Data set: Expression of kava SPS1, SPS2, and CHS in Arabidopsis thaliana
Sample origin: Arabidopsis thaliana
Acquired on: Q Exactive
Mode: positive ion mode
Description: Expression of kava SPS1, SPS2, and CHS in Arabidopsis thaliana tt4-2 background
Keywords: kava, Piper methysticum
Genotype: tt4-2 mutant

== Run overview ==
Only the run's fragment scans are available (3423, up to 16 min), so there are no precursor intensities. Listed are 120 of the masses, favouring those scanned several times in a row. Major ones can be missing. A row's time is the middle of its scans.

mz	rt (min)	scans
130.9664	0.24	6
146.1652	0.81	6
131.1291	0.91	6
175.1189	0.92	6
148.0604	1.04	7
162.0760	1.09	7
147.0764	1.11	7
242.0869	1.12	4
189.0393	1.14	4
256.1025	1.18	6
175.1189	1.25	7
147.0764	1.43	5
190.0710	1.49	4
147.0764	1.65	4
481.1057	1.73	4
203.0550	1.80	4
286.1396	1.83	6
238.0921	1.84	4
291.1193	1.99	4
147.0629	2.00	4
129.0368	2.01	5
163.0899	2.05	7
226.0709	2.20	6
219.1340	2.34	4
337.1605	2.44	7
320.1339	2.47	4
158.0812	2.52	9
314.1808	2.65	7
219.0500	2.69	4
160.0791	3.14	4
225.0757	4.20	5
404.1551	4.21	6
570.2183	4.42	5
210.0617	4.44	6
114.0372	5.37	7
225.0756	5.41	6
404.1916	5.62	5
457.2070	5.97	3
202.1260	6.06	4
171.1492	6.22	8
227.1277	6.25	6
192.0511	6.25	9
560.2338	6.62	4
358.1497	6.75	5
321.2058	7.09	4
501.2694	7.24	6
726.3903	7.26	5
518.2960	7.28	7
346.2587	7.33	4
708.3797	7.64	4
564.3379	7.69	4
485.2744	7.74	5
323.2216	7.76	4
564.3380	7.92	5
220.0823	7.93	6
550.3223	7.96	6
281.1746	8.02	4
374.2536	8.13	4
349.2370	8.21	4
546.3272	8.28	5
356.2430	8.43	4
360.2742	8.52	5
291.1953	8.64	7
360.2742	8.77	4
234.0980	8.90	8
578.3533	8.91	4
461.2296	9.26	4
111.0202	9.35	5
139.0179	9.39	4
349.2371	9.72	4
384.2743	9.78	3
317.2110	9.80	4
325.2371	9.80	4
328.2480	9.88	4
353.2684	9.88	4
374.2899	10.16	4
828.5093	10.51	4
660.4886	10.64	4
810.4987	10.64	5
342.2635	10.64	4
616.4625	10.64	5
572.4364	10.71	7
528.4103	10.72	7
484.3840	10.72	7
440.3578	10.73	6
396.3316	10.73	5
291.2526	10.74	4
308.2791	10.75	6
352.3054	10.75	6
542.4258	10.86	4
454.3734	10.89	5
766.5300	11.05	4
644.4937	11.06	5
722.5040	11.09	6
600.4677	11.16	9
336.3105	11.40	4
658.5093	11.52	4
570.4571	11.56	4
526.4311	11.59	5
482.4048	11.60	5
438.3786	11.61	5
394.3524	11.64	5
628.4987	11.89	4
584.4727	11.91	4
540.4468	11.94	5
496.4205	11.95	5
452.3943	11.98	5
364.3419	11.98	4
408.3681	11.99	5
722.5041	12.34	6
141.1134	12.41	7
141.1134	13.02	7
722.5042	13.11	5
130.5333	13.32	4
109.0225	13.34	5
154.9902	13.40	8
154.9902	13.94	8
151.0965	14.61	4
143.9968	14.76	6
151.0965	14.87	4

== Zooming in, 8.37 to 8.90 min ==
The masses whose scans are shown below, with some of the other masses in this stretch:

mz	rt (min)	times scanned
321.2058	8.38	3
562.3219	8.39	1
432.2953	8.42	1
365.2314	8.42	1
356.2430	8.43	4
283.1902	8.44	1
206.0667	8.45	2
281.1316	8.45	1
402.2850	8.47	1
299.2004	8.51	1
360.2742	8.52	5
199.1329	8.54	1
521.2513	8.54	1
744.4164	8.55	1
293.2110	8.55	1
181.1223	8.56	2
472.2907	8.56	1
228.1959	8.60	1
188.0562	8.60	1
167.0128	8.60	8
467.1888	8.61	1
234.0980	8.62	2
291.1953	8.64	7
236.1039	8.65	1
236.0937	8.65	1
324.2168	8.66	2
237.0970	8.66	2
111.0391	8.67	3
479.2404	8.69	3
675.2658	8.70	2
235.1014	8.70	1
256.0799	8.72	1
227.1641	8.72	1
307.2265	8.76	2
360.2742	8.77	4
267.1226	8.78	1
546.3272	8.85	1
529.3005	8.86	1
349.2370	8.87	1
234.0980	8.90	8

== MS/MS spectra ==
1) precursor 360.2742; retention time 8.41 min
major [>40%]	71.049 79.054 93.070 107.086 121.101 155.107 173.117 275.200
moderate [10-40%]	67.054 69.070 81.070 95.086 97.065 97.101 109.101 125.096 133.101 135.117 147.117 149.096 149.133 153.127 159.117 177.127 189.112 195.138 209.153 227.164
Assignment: Ion formula C19H38NO5+; adduct and structure open. Confidence 1.00. Likely class: Fatty Acyls.
Fragment ions: 67.054: C5H7+; 69.070: C5H9+; 71.049: C4H7O+; 79.054: C6H7+; 81.070: C6H9+; 93.070: C7H9+; 95.086: C7H11+; 97.065: C6H9O+; 97.101: C7H13+; 107.086: C8H11+; 109.101: C8H13+; 121.101: C9H13+; 125.096: C8H13O+; 133.101: C10H13+; 135.117: C10H15+; 147.117: C11H15+; 149.096: C10H13O+; 149.133: C11H17+; 153.127: C10H17O+; 155.107: C9H15O2+; 159.117: C12H15+; 173.117: C9H17O3+; 177.127: C12H17O+; 189.112: C9H17O4+; 195.138: C12H19O2+; 227.164: C13H23O3+; 275.200: C18H27O2+

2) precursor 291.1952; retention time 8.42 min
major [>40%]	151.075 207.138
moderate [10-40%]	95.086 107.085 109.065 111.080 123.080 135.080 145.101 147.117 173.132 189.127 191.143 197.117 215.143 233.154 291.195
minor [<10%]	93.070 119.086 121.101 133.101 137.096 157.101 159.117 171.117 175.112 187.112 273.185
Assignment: Ion formula C18H27O3+; adduct and structure open. Confidence 0.99.
Fragment ions: 93.070: C7H9+; 95.086: C7H11+; 107.085: C8H11+; 109.065: C7H9O+; 111.080: C7H11O+; 119.086: C9H11+; 121.101: C9H13+; 123.080: C8H11O+; 133.101: C10H13+; 135.080: C9H11O+; 137.096: C9H13O+; 145.101: C11H13+; 147.117: C11H15+; 151.075: C9H11O2+; 157.101: C12H13+; 159.117: C12H15+; 171.117: C13H15+; 173.132: C13H17+; 175.112: C12H15O+; 187.112: C13H15O+; 189.127: C13H17O+; 191.143: C13H19O+; 197.117: C11H17O3+; 207.138: C13H19O2+; 215.143: C15H19O+; 233.154: C15H21O2+; 273.185: C18H25O2+; 291.195: C18H27O3+ precursor

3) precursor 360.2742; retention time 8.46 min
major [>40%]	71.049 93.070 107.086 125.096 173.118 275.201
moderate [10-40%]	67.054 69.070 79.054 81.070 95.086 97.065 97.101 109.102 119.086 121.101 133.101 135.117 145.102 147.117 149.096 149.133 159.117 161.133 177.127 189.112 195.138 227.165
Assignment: Ion formula C19H38NO5+; adduct and structure open. Confidence 1.00. Likely class: Fatty Acyls.
Fragment ions: 67.054: C5H7+; 69.070: C5H9+; 71.049: C4H7O+; 79.054: C6H7+; 81.070: C6H9+; 93.070: C7H9+; 95.086: C7H11+; 97.065: C6H9O+; 97.101: C7H13+; 107.086: C8H11+; 109.102: C8H13+; 119.086: C9H11+; 121.101: C9H13+; 125.096: C8H13O+; 133.101: C10H13+; 135.117: C10H15+; 145.102: C11H13+; 147.117: C11H15+; 149.096: C10H13O+; 149.133: C11H17+; 159.117: C12H15+; 161.133: C12H17+; 173.118: C9H17O3+; 177.127: C12H17O+; 189.112: C9H17O4+; 195.138: C12H19O2+; 227.165: C13H23O3+; 275.201: C18H27O2+

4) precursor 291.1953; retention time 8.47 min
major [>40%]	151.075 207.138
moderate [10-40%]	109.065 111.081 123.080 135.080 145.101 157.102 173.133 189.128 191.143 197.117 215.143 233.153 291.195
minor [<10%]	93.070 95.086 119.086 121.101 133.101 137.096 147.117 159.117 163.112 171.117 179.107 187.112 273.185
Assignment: Ion formula C18H27O3+; adduct and structure open. Confidence 0.99.
Fragment ions: 93.070: C7H9+; 95.086: C7H11+; 109.065: C7H9O+; 111.081: C7H11O+; 119.086: C9H11+; 121.101: C9H13+; 123.080: C8H11O+; 133.101: C10H13+; 135.080: C9H11O+; 137.096: C9H13O+; 145.101: C11H13+; 147.117: C11H15+; 151.075: C9H11O2+; 157.102: C12H13+; 159.117: C12H15+; 163.112: C11H15O+; 171.117: C13H15+; 173.133: C13H17+; 179.107: C11H15O2+; 187.112: C13H15O+; 189.128: C13H17O+; 191.143: C13H19O+; 197.117: C11H17O3+; 207.138: C13H19O2+; 215.143: C15H19O+; 233.153: C15H21O2+; 273.185: C18H25O2+; 291.195: C18H27O3+ precursor

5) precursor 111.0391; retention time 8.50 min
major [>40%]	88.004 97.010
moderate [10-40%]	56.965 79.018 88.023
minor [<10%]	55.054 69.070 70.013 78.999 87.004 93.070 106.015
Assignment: No annotation.

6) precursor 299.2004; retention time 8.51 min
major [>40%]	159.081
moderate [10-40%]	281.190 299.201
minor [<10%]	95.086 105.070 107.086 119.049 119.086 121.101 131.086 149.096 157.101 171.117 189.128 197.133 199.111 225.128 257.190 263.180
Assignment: Ion formula C20H27O2+; adduct and structure open. Confidence 1.00.
Fragment ions: 105.070: C8H9+; 119.086: C9H11+; 131.086: C10H11+; 149.096: C10H13O+; 159.081: C11H11O+; 189.128: C13H17O+; 281.190: C20H25O+; 299.201: C20H27O2+ precursor

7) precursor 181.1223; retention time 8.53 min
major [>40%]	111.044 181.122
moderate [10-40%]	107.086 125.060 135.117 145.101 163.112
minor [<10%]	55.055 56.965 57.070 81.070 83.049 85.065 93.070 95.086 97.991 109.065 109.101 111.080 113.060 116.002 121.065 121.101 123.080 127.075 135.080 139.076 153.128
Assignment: Ion formula C11H17O2+; adduct and structure open. Confidence 1.00.
Fragment ions: 55.055: C4H7+; 57.070: C4H9+; 81.070: C6H9+; 83.049: C5H7O+; 85.065: C5H9O+; 93.070: C7H9+; 95.086: C7H11+; 107.086: C8H11+; 109.065: C7H9O+; 109.101: C8H13+; 111.044: C6H7O2+; 111.080: C7H11O+; 113.060: C6H9O2+; 121.065: C8H9O+; 121.101: C9H13+; 125.060: C7H9O2+; 127.075: C7H11O2+; 135.080: C9H11O+; 135.117: C10H15+; 139.076: C8H11O2+; 145.101: C11H13+; 153.128: C10H17O+; 163.112: C11H15O+; 181.122: C11H17O2+ precursor

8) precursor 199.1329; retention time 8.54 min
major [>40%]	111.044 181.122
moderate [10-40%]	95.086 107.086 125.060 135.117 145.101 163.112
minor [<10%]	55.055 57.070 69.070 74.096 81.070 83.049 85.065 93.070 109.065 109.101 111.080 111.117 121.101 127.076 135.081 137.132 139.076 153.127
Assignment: Ion formula C11H19O3+; adduct and structure open. Confidence 1.00.
Fragment ions: 57.070: C4H9+; 69.070: C5H9+; 85.065: C5H9O+; 93.070: C7H9+; 95.086: C7H11+; 107.086: C8H11+; 109.101: C8H13+; 111.044: C6H7O2+; 111.117: C8H15+; 125.060: C7H9O2+; 127.076: C7H11O2+; 135.081: C9H11O+; 135.117: C10H15+; 139.076: C8H11O2+; 145.101: C11H13+; 153.127: C10H17O+; 163.112: C11H15O+; 181.122: C11H17O2+

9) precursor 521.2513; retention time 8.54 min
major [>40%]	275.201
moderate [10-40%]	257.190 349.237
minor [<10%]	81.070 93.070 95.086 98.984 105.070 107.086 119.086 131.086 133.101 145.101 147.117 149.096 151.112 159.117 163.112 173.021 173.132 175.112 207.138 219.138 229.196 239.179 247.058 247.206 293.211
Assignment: C24H42O10P+; most likely C24H41O10P as [M+H]+. No structure assigned. Confidence 0.87.
Fragment ions: 98.984: H4O4P+; 105.070: C8H9+; 131.086: C10H11+; 133.101: C10H13+; 145.101: C11H13+; 147.117: C11H15+; 159.117: C12H15+; 173.021: C3H10O6P+; 257.190: C18H25O+; 275.201: C18H27O2+; 293.211: C18H29O3+; 349.237: C21H33O4+

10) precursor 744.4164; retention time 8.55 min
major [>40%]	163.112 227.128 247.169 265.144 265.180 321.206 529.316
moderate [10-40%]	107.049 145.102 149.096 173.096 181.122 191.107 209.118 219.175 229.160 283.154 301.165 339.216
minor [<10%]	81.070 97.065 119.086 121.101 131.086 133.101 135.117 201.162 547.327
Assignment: C37H62NO14+; most likely C37H58O14 as [M+NH4]+. No structure assigned. Confidence 0.82.
Fragment ions: 81.070: C6H9+; 97.065: C6H9O+; 107.049: C7H7O+; 119.086: C9H11+; 121.101: C9H13+; 131.086: C10H11+; 133.101: C10H13+; 135.117: C10H15+; 145.102: C11H13+; 149.096: C10H13O+; 163.112: C11H15O+; 173.096: C12H13O+; 181.122: C11H17O2+; 191.107: C12H15O2+; 209.118: C12H17O3+; 219.175: C15H23O+; 227.128: C12H19O4+; 229.160: C16H21O+; 247.169: C16H23O2+; 265.144: C15H21O4+; 265.180: C16H25O3+; 283.154: C15H23O5+; 301.165: C15H25O6+; 321.206: C19H29O4+; 339.216: C19H31O5+; 547.327: C31H47O8+

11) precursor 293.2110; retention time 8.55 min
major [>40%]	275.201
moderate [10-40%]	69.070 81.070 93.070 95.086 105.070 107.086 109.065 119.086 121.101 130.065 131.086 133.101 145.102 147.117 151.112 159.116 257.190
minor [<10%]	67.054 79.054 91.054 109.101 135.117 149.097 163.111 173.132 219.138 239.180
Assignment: Ion formula C18H29O3+; adduct and structure open. Confidence 0.99.
Fragment ions: 67.054: C5H7+; 69.070: C5H9+; 79.054: C6H7+; 81.070: C6H9+; 91.054: C7H7+; 93.070: C7H9+; 95.086: C7H11+; 105.070: C8H9+; 107.086: C8H11+; 109.065: C7H9O+; 109.101: C8H13+; 119.086: C9H11+; 121.101: C9H13+; 131.086: C10H11+; 133.101: C10H13+; 135.117: C10H15+; 145.102: C11H13+; 147.117: C11H15+; 149.097: C10H13O+; 151.112: C10H15O+; 159.116: C12H15+; 163.111: C11H15O+; 173.132: C13H17+; 219.138: C14H19O2+; 239.180: C18H23+; 257.190: C18H25O+; 275.201: C18H27O2+

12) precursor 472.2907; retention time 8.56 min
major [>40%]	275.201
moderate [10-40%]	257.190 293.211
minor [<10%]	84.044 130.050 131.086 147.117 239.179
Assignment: Ion formula C24H42NO8+; adduct and structure open. Confidence 0.90.
Fragment ions: 239.179: C18H23+; 257.190: C18H25O+; 275.201: C18H27O2+; 293.211: C18H29O3+

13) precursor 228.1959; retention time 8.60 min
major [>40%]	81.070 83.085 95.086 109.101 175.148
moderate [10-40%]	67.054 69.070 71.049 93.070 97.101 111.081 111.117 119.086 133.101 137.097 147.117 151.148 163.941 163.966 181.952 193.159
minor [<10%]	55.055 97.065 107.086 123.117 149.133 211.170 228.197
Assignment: Ion formula C13H26NO2+; adduct and structure open. Confidence 1.00. Likely class: Fatty Acyls.
Fragment ions: 55.055: C4H7+; 67.054: C5H7+; 69.070: C5H9+; 71.049: C4H7O+; 81.070: C6H9+; 83.085: C6H11+; 93.070: C7H9+; 95.086: C7H11+; 97.065: C6H9O+; 97.101: C7H13+; 107.086: C8H11+; 109.101: C8H13+; 111.081: C7H11O+; 111.117: C8H15+; 119.086: C9H11+; 123.117: C9H15+; 133.101: C10H13+; 147.117: C11H15+; 149.133: C11H17+; 151.148: C11H19+; 175.148: C13H19+; 193.159: C13H21O+; 228.197: C13H26NO2+ precursor

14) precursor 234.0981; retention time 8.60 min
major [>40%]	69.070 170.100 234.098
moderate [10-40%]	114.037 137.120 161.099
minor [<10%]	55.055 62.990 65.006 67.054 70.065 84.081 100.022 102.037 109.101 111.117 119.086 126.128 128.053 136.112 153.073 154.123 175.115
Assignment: Tentative: 1-isothiocyanato-8-methanesulfinyloctane (C10H19NOS2, [M+H]+), CS(=O)CCCCCCCCN=C=S, or a close isomer. (Organosulfur compounds > Sulfoxides).
Fragment ions: 114.037: C5H8NS+; 119.086: C9H11+; 126.128: C8H16N+; 128.053: C6H10NS+; 136.112: C9H14N+; 153.073: C9H13S+; 161.099: C8H17OS+; 170.100: C9H16NS+; 175.115: C9H19OS+; 234.098: C10H20NOS2+ precursor

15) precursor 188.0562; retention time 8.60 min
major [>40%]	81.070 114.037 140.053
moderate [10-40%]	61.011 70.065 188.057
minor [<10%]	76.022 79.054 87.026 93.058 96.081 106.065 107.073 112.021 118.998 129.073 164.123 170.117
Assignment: Ion formula C8H14NS2+; adduct and structure open. Confidence 1.00.
Fragment ions: 61.011: C2H5S+; 70.065: C4H8N+; 81.070: C6H9+; 106.065: C7H8N+; 114.037: C5H8NS+; 140.053: C7H10NS+; 188.057: C8H14NS2+ precursor

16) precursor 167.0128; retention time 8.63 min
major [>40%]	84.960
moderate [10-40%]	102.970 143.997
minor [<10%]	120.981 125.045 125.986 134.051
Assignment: Reads as inorganic or metal-containing ion. Confidence 0.80.

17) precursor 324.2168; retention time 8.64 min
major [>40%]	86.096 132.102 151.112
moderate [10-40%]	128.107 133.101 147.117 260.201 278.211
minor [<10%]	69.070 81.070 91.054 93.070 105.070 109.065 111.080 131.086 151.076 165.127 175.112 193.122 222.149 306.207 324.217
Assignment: JA-L-Ile, C18H29NO4, [M+H]+, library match (level 2). SMILES CCC=CCC1C(=O)CCC1CC(=O)NC(C(=O)O)C(C)CC Regioisomers cannot be ruled out by MS2. (Organic acids and derivatives > Carboxylic acids and derivatives).
Fragment ions: 69.070: C5H9+; 81.070: C6H9+; 86.096: C5H12N+; 91.054: C7H7+; 93.070: C7H9+; 105.070: C8H9+; 109.065: C7H9O+; 128.107: C7H14NO+; 131.086: C10H11+; 132.102: C6H14NO2+; 133.101: C10H13+; 147.117: C11H15+; 151.076: C9H11O2+; 151.112: C10H15O+; 165.127: C11H17O+; 175.112: C12H15O+; 193.122: C12H17O2+; 222.149: C13H20NO2+; 260.201: C17H26NO+; 278.211: C17H28NO2+; 306.207: C18H28NO3+; 324.217: C18H30NO4+ precursor

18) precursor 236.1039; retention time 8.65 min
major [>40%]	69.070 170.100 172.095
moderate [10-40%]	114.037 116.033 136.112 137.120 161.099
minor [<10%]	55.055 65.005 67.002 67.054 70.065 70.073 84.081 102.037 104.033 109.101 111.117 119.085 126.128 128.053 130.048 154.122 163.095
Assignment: Low-mass fragments fit 154.122 C9H16NO+, 136.112 C9H14N+, 111.117 C8H15+, 84.081 C5H10N+, 70.065 C4H8N+, 69.070 C5H9+, 55.055 C4H7+.

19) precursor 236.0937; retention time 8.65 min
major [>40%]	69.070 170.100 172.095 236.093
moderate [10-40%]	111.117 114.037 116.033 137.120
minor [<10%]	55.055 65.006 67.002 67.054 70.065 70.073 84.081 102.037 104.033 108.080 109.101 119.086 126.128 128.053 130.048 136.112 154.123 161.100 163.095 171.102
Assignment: Low-mass fragments fit 154.123 C9H16NO+, 111.117 C8H15+, 109.101 C8H13+, 70.065 C4H8N+, 69.070 C5H9+, 67.054 C5H7+.

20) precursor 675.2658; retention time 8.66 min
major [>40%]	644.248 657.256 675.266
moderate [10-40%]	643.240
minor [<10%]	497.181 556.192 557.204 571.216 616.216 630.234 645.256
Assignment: Losses from the precursor: H2O to 657.256, CH4O to 643.240. Tentative formulas, best first: C32H40FN4O11+ 0.73; C35H39N4O10+ 0.27. The first would be C32H39FN4O11 as [M+H]+. Under C32H40FN4O11+: fragments: 657.256 C32H38FN4O10+, 645.256 C31H38FN4O10+, 643.240 C31H36FN4O10+, 556.192 C27H30N3O10+.

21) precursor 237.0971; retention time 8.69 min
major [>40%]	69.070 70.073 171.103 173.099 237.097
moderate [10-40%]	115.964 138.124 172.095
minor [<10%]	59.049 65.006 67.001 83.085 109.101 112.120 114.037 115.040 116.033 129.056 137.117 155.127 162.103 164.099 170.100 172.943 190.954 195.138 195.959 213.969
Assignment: Low-mass fragments fit 162.103 C9H12N3+, 69.070 C5H9+, 59.049 C3H7O+.

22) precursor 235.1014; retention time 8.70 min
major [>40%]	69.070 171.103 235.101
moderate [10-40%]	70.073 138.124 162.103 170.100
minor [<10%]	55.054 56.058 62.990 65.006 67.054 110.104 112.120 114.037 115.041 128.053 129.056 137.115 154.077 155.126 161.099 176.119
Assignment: Ion formula C10H20NOS2+; adduct and structure open. The selected precursor is its M+1 isotope peak.

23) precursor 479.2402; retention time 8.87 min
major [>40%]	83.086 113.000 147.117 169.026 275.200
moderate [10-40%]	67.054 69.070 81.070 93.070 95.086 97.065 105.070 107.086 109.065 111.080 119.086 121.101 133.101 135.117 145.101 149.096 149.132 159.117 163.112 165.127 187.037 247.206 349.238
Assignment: Tentative formulas, best first: C22H40O9P+ 0.73; C27H36NaO6+ 0.22. The first would be C22H39O9P as [M+H]+. Under C22H40O9P+: peaks explained: 349.238 C21H33O4+, 275.200 C18H27O2+, 247.206 C17H27O+, 187.037 C4H12O6P+, 169.026 C4H10O5P+, 165.127 C11H17O+, 163.112 C11H15O+, 159.117 C12H15+, 149.132 C11H17+, 149.096 C10H13O+, 147.117 C11H15+, 145.101 C11H13+, 135.117 C10H15+, 133.101 C10H13+, 121.101 C9H13+, 119.086 C9H11+, 113.000 CH6O4P+, 111.080 C7H11O+, 109.065 C7H9O+, 107.086 C8H11+, 105.070 C8H9+, 97.065 C6H9O+, 95.086 C7H11+, 93.070 C7H9+, 83.086 C6H11+, 81.070 C6H9+, 69.070 C5H9+, 67.054 C5H7+.

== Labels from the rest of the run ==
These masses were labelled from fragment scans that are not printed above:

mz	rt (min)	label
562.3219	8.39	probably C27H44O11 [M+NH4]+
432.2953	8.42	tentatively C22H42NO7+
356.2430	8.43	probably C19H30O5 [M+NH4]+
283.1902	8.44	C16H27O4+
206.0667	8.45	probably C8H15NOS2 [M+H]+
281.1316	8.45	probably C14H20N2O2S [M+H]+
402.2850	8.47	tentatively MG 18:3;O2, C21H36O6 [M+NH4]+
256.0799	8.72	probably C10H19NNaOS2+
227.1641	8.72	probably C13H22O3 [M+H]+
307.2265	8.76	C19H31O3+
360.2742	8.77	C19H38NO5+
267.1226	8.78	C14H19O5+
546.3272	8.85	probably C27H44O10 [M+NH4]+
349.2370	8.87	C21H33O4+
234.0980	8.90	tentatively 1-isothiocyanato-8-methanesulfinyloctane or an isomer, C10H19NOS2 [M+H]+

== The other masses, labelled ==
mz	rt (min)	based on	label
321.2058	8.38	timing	probably [M+H-H2O]+ of the molecule that gives 356.2430 (C19H30O5)
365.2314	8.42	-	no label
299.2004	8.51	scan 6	C20H27O2+
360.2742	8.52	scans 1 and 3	C19H38NO5+
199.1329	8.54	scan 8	C11H19O3+
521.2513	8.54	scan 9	probably C24H41O10P [M+H]+
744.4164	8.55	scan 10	probably C37H58O14 [M+NH4]+
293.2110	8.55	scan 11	C18H29O3+
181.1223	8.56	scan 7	C11H17O2+
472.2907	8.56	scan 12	C24H42NO8+
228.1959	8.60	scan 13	C13H26NO2+
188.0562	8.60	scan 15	C8H14NS2+
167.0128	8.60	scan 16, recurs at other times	probably an inorganic or metal-containing ion (perhaps background, or a peak's tail)
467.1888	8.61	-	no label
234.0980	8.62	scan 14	tentatively 1-isothiocyanato-8-methanesulfinyloctane or an isomer, C10H19NOS2 [M+H]+
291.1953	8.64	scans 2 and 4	C18H27O3+
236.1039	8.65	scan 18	no label
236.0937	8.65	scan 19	no label
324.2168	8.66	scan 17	putatively JA-L-Ile or an isomer, C18H29NO4 [M+H]+
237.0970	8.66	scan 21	no label
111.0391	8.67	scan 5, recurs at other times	no label (perhaps background, or a peak's tail)
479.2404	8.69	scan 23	no label
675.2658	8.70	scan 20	no label
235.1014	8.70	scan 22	perhaps an isotope peak of C10H20NOS2+
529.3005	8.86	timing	probably [M+H]+ of the molecule that gives 546.3272 (C27H44O10)

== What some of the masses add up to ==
- At 8.43 min, 2 masses probably come from one molecule, C19H30O5: 356.2430 [M+NH4]+ and 321.2058 [M+H-H2O]+.
- At 8.85 min, 2 masses probably come from one molecule, C27H44O10: 546.3272 [M+NH4]+ and 529.3005 [M+H]+.